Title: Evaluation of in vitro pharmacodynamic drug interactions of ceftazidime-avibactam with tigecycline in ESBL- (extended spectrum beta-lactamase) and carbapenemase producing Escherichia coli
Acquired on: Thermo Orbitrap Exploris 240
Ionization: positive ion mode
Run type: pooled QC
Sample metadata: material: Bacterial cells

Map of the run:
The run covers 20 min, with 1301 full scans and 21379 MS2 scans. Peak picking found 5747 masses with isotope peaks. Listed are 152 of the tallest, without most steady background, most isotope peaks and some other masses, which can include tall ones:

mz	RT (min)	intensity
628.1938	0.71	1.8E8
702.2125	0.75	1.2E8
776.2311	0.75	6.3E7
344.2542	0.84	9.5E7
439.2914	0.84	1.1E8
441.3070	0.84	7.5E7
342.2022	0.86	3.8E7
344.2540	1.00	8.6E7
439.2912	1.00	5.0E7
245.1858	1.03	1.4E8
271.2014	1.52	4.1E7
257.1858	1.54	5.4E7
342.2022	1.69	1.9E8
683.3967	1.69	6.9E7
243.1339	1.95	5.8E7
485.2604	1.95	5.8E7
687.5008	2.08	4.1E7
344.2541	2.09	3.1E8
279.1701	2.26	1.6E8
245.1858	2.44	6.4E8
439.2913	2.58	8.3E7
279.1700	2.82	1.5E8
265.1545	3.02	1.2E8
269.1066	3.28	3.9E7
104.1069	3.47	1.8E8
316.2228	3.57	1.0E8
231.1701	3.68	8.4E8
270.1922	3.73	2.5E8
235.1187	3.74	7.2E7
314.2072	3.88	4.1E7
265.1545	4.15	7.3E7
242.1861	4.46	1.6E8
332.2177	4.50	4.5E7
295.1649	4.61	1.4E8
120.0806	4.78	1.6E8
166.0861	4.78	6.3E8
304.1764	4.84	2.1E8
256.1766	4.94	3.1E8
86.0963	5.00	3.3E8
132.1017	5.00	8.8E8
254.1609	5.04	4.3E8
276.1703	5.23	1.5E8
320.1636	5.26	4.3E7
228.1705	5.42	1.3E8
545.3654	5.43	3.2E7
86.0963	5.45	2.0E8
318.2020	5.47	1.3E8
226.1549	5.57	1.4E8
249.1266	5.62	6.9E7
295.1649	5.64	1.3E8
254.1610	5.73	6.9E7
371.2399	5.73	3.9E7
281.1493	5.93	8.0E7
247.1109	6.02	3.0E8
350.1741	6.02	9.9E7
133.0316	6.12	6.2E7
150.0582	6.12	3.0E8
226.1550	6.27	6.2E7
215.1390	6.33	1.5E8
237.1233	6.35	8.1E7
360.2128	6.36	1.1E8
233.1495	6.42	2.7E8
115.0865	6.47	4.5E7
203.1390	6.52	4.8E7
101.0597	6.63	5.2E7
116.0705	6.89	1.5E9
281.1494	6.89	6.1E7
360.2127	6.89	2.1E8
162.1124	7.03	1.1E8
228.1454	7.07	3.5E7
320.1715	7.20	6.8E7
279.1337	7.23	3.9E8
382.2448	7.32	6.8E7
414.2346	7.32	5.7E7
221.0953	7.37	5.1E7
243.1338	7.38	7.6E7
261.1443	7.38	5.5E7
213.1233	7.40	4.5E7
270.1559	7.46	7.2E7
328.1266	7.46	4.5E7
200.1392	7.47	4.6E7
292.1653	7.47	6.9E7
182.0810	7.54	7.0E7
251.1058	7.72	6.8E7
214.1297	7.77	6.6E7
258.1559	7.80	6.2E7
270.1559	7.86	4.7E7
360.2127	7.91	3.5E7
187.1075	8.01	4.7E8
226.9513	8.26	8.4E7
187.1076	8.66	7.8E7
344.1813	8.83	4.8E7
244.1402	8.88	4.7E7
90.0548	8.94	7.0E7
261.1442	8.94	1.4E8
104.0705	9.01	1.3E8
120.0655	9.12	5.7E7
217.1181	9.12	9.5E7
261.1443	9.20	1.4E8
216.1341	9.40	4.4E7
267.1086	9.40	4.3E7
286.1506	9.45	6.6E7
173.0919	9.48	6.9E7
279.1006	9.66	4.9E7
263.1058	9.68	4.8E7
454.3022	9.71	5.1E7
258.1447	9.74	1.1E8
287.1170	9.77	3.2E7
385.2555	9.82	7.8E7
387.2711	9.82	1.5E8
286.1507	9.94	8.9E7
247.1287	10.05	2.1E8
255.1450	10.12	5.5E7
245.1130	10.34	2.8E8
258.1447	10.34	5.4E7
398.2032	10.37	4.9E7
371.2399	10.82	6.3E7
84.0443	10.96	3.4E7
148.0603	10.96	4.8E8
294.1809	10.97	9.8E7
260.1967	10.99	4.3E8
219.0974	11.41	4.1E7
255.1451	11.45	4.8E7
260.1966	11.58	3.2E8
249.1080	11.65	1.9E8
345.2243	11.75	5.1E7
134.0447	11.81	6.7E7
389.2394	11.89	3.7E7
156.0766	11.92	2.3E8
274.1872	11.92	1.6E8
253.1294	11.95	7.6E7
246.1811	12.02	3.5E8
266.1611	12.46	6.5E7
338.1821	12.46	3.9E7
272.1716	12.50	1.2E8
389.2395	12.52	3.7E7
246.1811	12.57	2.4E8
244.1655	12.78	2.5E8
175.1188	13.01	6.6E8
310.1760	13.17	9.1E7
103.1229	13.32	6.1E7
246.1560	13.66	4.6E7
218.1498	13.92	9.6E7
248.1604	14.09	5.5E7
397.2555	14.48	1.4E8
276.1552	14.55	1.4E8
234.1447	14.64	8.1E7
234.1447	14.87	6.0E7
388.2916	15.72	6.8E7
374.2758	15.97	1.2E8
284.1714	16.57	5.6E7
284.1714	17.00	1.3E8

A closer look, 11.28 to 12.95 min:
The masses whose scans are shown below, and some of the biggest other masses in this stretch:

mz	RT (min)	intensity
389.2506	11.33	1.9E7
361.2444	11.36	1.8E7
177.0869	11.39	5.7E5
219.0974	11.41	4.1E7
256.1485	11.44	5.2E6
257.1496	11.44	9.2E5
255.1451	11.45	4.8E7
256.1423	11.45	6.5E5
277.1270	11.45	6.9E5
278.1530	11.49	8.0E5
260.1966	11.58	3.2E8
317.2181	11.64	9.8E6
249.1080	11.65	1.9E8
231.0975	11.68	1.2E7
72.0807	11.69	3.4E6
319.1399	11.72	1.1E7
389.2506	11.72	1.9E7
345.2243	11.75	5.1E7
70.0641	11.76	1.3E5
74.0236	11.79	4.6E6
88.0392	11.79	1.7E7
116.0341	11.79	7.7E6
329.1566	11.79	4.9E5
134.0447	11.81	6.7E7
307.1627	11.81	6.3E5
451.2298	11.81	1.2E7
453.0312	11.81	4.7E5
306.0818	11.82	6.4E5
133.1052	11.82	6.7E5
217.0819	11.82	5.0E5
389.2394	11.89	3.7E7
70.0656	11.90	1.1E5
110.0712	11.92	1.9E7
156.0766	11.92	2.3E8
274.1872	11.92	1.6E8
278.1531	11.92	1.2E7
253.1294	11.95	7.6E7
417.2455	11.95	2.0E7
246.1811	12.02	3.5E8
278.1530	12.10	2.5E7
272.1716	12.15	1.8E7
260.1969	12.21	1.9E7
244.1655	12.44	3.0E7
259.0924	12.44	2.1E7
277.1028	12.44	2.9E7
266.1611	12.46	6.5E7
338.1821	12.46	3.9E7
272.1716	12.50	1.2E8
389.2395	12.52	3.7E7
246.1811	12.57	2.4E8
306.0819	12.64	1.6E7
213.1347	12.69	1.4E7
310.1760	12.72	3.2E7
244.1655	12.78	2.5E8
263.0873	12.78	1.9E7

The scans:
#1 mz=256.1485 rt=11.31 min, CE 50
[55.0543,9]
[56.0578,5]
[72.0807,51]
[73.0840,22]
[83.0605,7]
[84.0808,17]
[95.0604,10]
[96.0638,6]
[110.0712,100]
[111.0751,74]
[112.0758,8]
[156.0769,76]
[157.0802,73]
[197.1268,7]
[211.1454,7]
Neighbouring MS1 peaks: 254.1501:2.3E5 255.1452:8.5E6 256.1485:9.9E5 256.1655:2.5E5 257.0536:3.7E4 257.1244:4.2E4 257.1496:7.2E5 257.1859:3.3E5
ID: C11H19N4O3+; most likely C11H18N4O3 as [M+H]+. No structure assigned. Confidence 0.86. Likely class: Carboxylic acids and derivatives. The selected precursor is its M+1 isotope peak.

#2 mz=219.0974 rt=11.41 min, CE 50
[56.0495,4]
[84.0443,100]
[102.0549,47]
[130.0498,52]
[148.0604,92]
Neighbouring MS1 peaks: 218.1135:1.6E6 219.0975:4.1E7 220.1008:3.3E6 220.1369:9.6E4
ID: Likely Alanine glutamate, CC(N)C(=O)NC(CCC(=O)O)C(=O)O or a close isomer (C8H14N2O5, [M+H]+). Confidence 0.82.
Assigned peaks:
  148.0604: C5H10NO4+ loss of C3H5NO
  130.0498: C5H8NO3+ loss of C3H7NO2
  102.0549: C4H8NO2+ loss of C4H7NO3
  84.0443: C4H6NO+ loss of C4H9NO4
  56.0495: C3H6N+ loss of C5H9NO5

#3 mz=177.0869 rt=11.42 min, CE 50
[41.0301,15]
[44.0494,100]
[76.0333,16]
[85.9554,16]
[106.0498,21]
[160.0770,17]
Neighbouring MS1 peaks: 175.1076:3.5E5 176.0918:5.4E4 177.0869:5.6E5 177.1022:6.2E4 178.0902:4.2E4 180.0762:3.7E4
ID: The ion is C6H13N2O4+. This scan alone may not settle the call. Confidence 0.91.
Assigned peaks:
  106.0498: C3H8NO3+ loss of C3H5NO
  44.0494: C2H6N+ loss of C4H7NO4

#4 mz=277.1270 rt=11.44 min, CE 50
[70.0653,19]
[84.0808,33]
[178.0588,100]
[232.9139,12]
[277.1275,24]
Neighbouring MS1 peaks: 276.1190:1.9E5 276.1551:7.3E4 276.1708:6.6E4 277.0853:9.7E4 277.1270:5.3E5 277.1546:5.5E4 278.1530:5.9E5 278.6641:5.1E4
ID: C11H18N4NaO3+; most likely C11H18N4O3 as [M+Na]+. No structure assigned. Confidence 0.88. Likely class: Carboxylic acids and derivatives. This ion alone may not settle the call.
Assigned peaks:
  277.1275: precursor
  178.0588: C6H9N3NaO2+ loss of C5H9NO
  84.0808: C5H10N+ loss of C6H8N3NaO3
  70.0653: C4H8N+

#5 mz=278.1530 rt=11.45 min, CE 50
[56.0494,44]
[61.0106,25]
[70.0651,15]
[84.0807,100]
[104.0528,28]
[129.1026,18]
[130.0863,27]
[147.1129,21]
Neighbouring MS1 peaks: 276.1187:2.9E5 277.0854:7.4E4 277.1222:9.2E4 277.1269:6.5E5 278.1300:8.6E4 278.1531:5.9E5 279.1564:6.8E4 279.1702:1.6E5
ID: [M+H]+ of C11H23N3O3S; a weak lead is methionyllysine, CSCCC(N)C(=O)NC(CCCCN)C(=O)O or something close to it. Confidence 0.66.
Assigned peaks:
  147.1129: C6H15N2O2+ loss of C5H9NOS
  130.0863: C6H12NO2+ loss of C5H12N2OS
  129.1026: C6H13N2O+ loss of C5H11NO2S
  104.0528: C4H10NS+ loss of C7H14N2O3
  84.0807: C5H10N+ loss of C6H14N2O3S
  70.0651: C4H8N+
  61.0106: C2H5S+
  56.0494: C3H6N+

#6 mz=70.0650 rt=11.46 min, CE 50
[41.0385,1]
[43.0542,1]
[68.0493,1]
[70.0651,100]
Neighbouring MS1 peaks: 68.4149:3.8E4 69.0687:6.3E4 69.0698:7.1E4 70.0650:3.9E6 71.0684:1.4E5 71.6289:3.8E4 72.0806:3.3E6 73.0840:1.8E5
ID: The ion is C4H8N+. Possibly formed in the source. Confidence 0.99.
Assigned peaks:
  70.0651: precursor
  43.0542: C3H7+ loss of HCN
  41.0385: C3H5+ loss of CH3N

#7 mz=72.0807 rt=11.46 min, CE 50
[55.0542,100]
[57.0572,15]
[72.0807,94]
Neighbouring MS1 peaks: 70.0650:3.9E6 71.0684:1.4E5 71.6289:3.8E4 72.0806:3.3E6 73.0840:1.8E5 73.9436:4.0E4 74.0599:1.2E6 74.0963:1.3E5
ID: The ion is C4H10N+. Possibly formed in the source. Confidence 1.00.
Assigned peaks:
  72.0807: precursor
  55.0542: C4H7+ loss of NH3

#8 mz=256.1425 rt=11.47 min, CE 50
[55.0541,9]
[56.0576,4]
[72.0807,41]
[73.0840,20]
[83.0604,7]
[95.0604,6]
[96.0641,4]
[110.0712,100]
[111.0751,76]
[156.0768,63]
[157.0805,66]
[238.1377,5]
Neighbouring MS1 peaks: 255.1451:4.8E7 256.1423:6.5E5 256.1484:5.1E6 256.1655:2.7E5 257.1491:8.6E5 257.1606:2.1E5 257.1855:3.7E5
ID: Low-mass fragments fit 110.0712 C5H8N3+, 95.0604 C5H7N2+, 83.0604 C4H7N2+, 72.0807 C4H10N+, 55.0541 C4H7+. Possible markers: 110.0712 (histidine immonium). The spectrum may be mixed.

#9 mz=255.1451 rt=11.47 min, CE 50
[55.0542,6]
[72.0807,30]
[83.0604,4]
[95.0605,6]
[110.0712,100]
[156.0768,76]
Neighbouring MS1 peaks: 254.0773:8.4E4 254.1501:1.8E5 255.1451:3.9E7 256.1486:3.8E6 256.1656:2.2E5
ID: Appears at about the same time as scan 4, and the two masses fit one molecule, C11H18N4O3, as [M+Na]+ there and [M+H]+ here. Likely valylhistidine, CC(C)C(N)C(=O)NC(Cc1cnc[nH]1)C(=O)O or a close isomer (C11H18N4O3, [M+H]+). Confidence 0.73.
Assigned peaks:
  156.0768: C6H10N3O2+ loss of C5H9NO
  110.0712: C5H8N3+ loss of C6H11NO3
  95.0605: C5H7N2+ loss of C6H12N2O3
  83.0604: C4H7N2+ loss of C7H12N2O3
  72.0807: C4H10N+ loss of C7H9N3O3
  55.0542: C4H7+

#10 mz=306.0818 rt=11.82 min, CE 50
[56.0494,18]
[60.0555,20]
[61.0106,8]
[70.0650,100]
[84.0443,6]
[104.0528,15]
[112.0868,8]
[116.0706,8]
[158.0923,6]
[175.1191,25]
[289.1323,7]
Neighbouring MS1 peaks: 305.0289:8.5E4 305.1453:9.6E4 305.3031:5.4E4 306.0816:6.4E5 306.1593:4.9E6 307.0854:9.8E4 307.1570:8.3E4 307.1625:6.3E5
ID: C11H16NO9+; most likely C11H15NO9 as [M+H]+. No structure assigned. This scan alone may not settle the call. Confidence 0.92. The spectrum may be mixed.
Assigned peaks:
  116.0706: C5H10NO2+ loss of C6H6O7
  84.0443: C4H6NO+
  70.0650: C4H8N+
  56.0494: C3H6N+

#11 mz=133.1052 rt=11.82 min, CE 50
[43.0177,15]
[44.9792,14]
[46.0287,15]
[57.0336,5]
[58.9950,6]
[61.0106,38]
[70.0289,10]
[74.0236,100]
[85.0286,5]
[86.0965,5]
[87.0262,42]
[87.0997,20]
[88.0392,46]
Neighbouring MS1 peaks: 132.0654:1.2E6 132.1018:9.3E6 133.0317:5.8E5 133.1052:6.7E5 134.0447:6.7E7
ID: C6H14NO2+; most likely C6H13NO2 as [M+H]+. No structure assigned. The selected precursor is its M+1 isotope peak. Confidence 0.76.

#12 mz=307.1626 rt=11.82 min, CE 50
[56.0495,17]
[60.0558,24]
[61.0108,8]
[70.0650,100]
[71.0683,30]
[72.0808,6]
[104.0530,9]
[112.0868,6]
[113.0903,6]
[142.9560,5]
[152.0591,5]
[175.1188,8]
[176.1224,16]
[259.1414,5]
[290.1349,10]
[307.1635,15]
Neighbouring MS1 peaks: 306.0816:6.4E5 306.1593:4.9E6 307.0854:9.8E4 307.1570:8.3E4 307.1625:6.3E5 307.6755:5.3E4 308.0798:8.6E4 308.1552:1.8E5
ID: C11H24N5O3S+; most likely C11H23N5O3S as [M+H]+. No structure assigned. Confidence 0.76. Likely class: Carboxylic acids and derivatives. The selected precursor is its M+1 isotope peak.

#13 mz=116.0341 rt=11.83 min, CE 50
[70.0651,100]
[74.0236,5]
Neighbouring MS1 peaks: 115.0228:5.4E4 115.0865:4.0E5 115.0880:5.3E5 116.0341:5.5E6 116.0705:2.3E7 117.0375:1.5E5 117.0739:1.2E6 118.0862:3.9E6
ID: The ion is C4H6NO3+. This ion alone may not settle the call. Some main peaks are unassigned, so the spectrum may be mixed. The spectrum may be mixed.

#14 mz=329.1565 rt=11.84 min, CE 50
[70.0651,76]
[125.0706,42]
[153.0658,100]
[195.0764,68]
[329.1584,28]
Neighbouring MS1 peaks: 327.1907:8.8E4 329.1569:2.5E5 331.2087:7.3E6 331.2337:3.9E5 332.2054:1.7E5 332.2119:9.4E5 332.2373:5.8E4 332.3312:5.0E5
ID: C12H21N6O5+; most likely C12H20N6O5 as [M+H]+. No structure assigned. Confidence 0.79.
Candidates for C12H20N6O5 [M+H]+, with the chance of each:
  NC(N)=NCCCC1NC(=O)C(CC(=O)NCC(=O)O)NC1=O (in silico) (0.14)
  something else (0.86)
Assigned peaks:
  329.1584: precursor
  195.0764: C9H11N2O3+ loss of C3H10N4O2
  153.0658: C7H9N2O2+ loss of C5H12N4O3
  125.0706: C6H9N2O+
  70.0651: C4H8N+

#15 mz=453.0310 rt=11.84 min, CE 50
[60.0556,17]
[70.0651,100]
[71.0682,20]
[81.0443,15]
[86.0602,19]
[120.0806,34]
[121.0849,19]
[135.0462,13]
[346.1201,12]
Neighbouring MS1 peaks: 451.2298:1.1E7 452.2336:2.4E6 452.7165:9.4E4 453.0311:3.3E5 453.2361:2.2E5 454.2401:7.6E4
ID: Low-mass fragments fit 120.0806 C8H10N+, 86.0602 C4H8NO+, 81.0443 C4H5N2+, 70.0651 C4H8N+. Possible markers: 120.0806 (phenylalanine immonium), 70.0651 (proline immonium).

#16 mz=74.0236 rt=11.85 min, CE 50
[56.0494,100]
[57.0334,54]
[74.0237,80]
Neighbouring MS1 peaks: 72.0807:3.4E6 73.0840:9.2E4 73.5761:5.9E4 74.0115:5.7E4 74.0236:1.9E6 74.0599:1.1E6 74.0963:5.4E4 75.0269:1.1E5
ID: The ion is C2H4NO2+. Possibly formed in the source.

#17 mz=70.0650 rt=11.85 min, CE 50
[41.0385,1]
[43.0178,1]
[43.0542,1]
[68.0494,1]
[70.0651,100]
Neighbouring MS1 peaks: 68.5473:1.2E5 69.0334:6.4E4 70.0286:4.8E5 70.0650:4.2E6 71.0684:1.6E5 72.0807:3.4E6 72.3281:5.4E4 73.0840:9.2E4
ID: The ion is C4H8N+. Possibly formed in the source.

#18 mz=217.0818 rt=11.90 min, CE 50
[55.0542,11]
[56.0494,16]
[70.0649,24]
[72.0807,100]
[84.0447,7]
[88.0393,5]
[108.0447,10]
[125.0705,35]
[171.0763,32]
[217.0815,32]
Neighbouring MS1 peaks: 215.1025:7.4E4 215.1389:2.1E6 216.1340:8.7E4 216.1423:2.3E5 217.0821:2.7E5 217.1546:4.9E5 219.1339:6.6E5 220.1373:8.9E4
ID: The ion is C8H13N2O5+. Confidence 0.99. Likely class: Carboxylic acids and derivatives. Possibly formed in the source.
Assigned peaks:
  217.0815: precursor
  171.0763: C7H11N2O3+ loss of CH2O2
  125.0705: C6H9N2O+ loss of C2H4O4
  108.0447: C6H6NO+ loss of C2H7NO4
  88.0393: C3H6NO2+ loss of C5H7NO3
  84.0447: C4H6NO+ loss of C4H7NO4
  72.0807: C4H10N+ loss of C4H3NO5
  70.0649: C4H8N+ loss of C4H5NO5
  56.0494: C3H6N+ loss of C5H7NO5
  55.0542: C4H7+ loss of C4H6N2O5

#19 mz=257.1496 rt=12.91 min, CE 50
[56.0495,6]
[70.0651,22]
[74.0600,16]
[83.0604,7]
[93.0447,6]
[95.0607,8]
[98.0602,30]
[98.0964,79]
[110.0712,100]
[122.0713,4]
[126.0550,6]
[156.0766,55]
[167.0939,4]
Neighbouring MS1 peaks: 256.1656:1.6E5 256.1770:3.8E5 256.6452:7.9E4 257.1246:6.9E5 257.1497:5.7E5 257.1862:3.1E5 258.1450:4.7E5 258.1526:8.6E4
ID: Ion formula probably C12H21N2O4+. This scan alone may not settle the call. The spectrum may be mixed.

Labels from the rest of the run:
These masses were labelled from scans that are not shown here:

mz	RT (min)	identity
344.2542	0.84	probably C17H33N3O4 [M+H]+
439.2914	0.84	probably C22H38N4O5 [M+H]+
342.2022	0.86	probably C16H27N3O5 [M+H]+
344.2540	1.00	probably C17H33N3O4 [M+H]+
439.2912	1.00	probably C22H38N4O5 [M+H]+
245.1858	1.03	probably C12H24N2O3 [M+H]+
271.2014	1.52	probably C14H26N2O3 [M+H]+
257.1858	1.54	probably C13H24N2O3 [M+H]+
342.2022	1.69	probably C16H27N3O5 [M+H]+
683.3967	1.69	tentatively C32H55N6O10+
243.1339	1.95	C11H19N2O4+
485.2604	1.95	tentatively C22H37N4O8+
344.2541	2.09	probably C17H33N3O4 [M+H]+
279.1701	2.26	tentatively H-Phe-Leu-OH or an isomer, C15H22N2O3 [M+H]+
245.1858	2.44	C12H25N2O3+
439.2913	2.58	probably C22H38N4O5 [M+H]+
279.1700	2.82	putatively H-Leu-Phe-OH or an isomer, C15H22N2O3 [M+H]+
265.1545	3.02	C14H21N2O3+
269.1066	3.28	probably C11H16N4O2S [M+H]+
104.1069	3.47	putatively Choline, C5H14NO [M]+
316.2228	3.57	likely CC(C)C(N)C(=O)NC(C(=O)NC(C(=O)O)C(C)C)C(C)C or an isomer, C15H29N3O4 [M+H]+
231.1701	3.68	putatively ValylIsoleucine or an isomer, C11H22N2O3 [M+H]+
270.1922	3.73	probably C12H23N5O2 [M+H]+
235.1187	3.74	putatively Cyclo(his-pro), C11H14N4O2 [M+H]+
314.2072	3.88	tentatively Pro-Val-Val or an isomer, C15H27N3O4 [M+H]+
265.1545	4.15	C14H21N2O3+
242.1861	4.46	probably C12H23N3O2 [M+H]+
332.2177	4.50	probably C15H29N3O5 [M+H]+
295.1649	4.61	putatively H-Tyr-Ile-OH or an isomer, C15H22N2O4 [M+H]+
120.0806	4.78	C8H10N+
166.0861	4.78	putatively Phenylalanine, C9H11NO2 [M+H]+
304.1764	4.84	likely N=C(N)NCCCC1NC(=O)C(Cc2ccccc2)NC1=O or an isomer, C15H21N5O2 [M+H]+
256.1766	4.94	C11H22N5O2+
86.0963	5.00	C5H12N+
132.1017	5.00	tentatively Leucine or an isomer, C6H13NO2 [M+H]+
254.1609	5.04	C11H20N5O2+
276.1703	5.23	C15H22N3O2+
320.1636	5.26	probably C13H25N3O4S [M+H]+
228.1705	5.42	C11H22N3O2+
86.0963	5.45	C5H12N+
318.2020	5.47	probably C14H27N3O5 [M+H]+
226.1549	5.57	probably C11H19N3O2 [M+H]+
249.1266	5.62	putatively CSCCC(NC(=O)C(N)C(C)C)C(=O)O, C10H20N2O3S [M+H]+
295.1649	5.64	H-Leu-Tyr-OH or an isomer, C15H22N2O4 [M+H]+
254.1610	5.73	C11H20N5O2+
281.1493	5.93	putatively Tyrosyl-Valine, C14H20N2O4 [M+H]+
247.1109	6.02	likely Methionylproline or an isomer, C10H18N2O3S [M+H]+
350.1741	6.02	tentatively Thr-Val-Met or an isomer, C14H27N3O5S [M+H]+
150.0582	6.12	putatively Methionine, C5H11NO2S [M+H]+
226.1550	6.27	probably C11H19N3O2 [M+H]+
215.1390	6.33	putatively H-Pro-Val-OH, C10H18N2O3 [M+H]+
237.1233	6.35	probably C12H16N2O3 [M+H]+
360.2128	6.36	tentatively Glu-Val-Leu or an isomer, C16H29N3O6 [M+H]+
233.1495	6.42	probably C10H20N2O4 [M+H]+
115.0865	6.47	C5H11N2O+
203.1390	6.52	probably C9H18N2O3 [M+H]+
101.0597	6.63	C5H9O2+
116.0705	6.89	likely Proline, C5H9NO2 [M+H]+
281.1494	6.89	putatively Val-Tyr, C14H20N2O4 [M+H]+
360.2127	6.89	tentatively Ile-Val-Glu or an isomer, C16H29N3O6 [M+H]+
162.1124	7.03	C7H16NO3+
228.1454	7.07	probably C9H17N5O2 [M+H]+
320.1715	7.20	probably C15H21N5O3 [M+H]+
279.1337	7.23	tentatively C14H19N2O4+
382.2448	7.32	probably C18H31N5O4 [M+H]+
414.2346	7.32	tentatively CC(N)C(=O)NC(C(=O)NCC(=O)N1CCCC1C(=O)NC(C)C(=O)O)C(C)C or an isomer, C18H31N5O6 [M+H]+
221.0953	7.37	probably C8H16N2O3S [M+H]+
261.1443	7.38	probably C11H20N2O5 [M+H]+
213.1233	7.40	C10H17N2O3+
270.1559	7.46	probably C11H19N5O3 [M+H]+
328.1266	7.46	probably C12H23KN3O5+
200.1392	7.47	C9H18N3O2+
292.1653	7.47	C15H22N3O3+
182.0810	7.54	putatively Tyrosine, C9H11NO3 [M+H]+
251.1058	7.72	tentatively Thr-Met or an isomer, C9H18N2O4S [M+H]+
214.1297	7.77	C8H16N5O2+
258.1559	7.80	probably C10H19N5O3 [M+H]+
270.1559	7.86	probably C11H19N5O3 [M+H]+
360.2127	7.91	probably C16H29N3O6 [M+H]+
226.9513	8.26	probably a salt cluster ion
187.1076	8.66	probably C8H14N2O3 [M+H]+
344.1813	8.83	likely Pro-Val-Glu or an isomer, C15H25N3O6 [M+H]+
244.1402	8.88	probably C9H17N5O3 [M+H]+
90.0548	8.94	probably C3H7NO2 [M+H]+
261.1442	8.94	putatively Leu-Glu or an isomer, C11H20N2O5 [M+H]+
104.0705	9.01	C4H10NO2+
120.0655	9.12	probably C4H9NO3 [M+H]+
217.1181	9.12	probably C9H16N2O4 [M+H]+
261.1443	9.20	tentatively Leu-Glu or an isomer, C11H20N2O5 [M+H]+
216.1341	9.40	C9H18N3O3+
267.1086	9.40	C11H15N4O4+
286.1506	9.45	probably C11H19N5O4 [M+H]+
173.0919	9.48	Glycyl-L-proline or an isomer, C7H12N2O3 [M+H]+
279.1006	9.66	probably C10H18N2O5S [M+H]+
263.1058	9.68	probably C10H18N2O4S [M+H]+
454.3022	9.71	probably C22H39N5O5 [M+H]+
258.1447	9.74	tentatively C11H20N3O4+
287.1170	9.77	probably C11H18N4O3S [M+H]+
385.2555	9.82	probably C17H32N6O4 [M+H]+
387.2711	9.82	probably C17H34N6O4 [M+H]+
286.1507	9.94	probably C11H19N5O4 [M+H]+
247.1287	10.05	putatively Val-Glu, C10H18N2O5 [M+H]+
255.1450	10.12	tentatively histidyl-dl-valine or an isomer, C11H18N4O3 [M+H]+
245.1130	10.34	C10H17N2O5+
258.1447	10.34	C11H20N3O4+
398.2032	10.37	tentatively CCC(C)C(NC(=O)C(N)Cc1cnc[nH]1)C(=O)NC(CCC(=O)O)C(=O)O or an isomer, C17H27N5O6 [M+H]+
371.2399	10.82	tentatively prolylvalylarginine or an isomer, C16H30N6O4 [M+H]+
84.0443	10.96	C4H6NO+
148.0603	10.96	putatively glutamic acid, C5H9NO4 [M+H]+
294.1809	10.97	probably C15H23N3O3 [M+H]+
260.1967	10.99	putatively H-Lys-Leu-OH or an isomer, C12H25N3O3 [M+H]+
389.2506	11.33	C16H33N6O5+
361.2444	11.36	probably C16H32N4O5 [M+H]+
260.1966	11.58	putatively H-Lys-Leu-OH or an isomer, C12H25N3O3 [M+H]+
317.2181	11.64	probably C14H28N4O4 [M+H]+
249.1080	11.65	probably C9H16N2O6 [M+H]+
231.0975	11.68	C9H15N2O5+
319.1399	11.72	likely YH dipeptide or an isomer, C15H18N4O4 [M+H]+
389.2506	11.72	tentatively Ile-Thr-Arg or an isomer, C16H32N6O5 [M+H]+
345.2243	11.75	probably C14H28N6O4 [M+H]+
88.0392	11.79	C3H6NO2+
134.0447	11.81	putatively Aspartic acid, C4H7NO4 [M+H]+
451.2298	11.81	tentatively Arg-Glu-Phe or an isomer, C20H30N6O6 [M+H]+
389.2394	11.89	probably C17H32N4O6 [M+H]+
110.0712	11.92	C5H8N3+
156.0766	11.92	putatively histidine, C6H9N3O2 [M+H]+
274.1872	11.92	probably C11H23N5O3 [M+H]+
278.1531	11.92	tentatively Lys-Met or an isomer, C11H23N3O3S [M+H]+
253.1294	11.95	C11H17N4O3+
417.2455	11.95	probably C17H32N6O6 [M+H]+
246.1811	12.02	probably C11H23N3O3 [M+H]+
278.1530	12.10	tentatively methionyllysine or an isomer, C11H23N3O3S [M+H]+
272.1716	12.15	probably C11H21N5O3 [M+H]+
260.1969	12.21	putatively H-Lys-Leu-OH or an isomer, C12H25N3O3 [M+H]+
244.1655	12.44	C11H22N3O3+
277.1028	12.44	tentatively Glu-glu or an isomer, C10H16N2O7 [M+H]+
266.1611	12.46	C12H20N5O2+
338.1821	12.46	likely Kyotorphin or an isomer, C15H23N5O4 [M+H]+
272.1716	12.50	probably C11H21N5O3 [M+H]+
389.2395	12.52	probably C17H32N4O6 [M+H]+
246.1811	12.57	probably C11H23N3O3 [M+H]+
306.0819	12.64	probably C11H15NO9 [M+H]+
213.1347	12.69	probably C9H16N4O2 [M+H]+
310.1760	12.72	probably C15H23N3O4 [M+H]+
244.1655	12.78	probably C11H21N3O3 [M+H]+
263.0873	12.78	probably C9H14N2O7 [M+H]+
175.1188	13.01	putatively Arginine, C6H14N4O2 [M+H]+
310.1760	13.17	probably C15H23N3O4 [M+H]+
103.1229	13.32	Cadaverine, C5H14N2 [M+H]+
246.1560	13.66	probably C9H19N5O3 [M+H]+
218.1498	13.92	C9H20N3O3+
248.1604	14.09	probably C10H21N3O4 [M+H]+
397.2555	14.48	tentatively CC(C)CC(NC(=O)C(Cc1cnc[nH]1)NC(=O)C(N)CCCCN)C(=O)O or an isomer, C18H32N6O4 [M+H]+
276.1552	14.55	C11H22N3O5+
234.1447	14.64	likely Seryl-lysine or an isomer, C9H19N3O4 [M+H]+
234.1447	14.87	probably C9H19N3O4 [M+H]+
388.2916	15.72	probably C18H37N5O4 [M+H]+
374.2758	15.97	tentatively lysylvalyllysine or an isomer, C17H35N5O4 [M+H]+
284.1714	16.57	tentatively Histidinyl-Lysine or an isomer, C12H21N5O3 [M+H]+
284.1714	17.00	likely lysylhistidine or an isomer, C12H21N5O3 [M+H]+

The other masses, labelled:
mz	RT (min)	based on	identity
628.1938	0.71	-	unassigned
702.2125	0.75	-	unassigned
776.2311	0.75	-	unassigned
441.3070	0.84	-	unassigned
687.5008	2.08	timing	probably [2M+H]+ of the molecule that gives 344.2541 (C17H33N3O4)
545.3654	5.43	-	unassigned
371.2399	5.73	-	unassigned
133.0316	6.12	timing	probably [M+H-NH3]+ of the molecule that gives 150.0582 (putatively Methionine)
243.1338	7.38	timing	probably [M+H-H2O]+ of the molecule that gives 261.1443 (C11H20N2O5)
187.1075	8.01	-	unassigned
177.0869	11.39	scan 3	probably C6H13N2O4+
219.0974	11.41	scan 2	likely Alanine glutamate or an isomer, C8H14N2O5 [M+H]+
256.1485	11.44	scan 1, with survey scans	probably an isotope peak of 255.1451
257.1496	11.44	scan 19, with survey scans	probably an isotope peak of 255.1451, and not the ion that its scan alone suggests
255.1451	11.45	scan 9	likely valylhistidine or an isomer, C11H18N4O3 [M+H]+
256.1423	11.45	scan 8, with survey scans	probably an isotope peak of 255.1451
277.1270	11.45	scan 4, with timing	probably [M+Na]+ of the molecule that gives 255.1451 (likely valylhistidine or an isomer)
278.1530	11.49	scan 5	tentatively methionyllysine or an isomer, C11H23N3O3S [M+H]+
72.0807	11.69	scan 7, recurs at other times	C4H10N+ (perhaps background, or a peak's tail)
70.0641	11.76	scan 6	C4H8N+
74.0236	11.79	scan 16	probably C2H4NO2+
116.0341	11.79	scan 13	probably C4H6NO3+ (the spectrum may be mixed)
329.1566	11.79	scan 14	probably C12H20N6O5 [M+H]+
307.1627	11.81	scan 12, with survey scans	probably an isotope peak of 306.1593
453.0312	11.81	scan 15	unassigned
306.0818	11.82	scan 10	probably C11H15NO9 [M+H]+ (the spectrum may be mixed)
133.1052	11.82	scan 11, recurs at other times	perhaps an isotope peak of C6H14NO2+ (perhaps background, or a peak's tail)
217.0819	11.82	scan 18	C8H13N2O5+
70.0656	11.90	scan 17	probably C4H8N+
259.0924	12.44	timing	probably [M+H-H2O]+ of the molecule that gives 277.1028 (tentatively Glu-glu or an isomer)

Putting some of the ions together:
- At 2.09 min, 2 masses probably come from one molecule, C17H33N3O4: 344.2541 [M+H]+ and 687.5008 [2M+H]+.
- At 6.12 min, 2 masses probably come from one molecule, putatively Methionine (C5H11NO2S): 150.0582 [M+H]+ and 133.0316 [M+H-NH3]+.
- At 7.38 min, 2 masses probably come from one molecule, C11H20N2O5: 261.1443 [M+H]+ and 243.1338 [M+H-H2O]+.
- At 11.45 min, 2 masses probably come from one molecule, likely valylhistidine or an isomer (C11H18N4O3): 255.1451 [M+H]+ and 277.1270 [M+Na]+.
- At 12.44 min, 2 masses probably come from one molecule, tentatively Glu-glu or an isomer (C10H16N2O7): 277.1028 [M+H]+ and 259.0924 [M+H-H2O]+.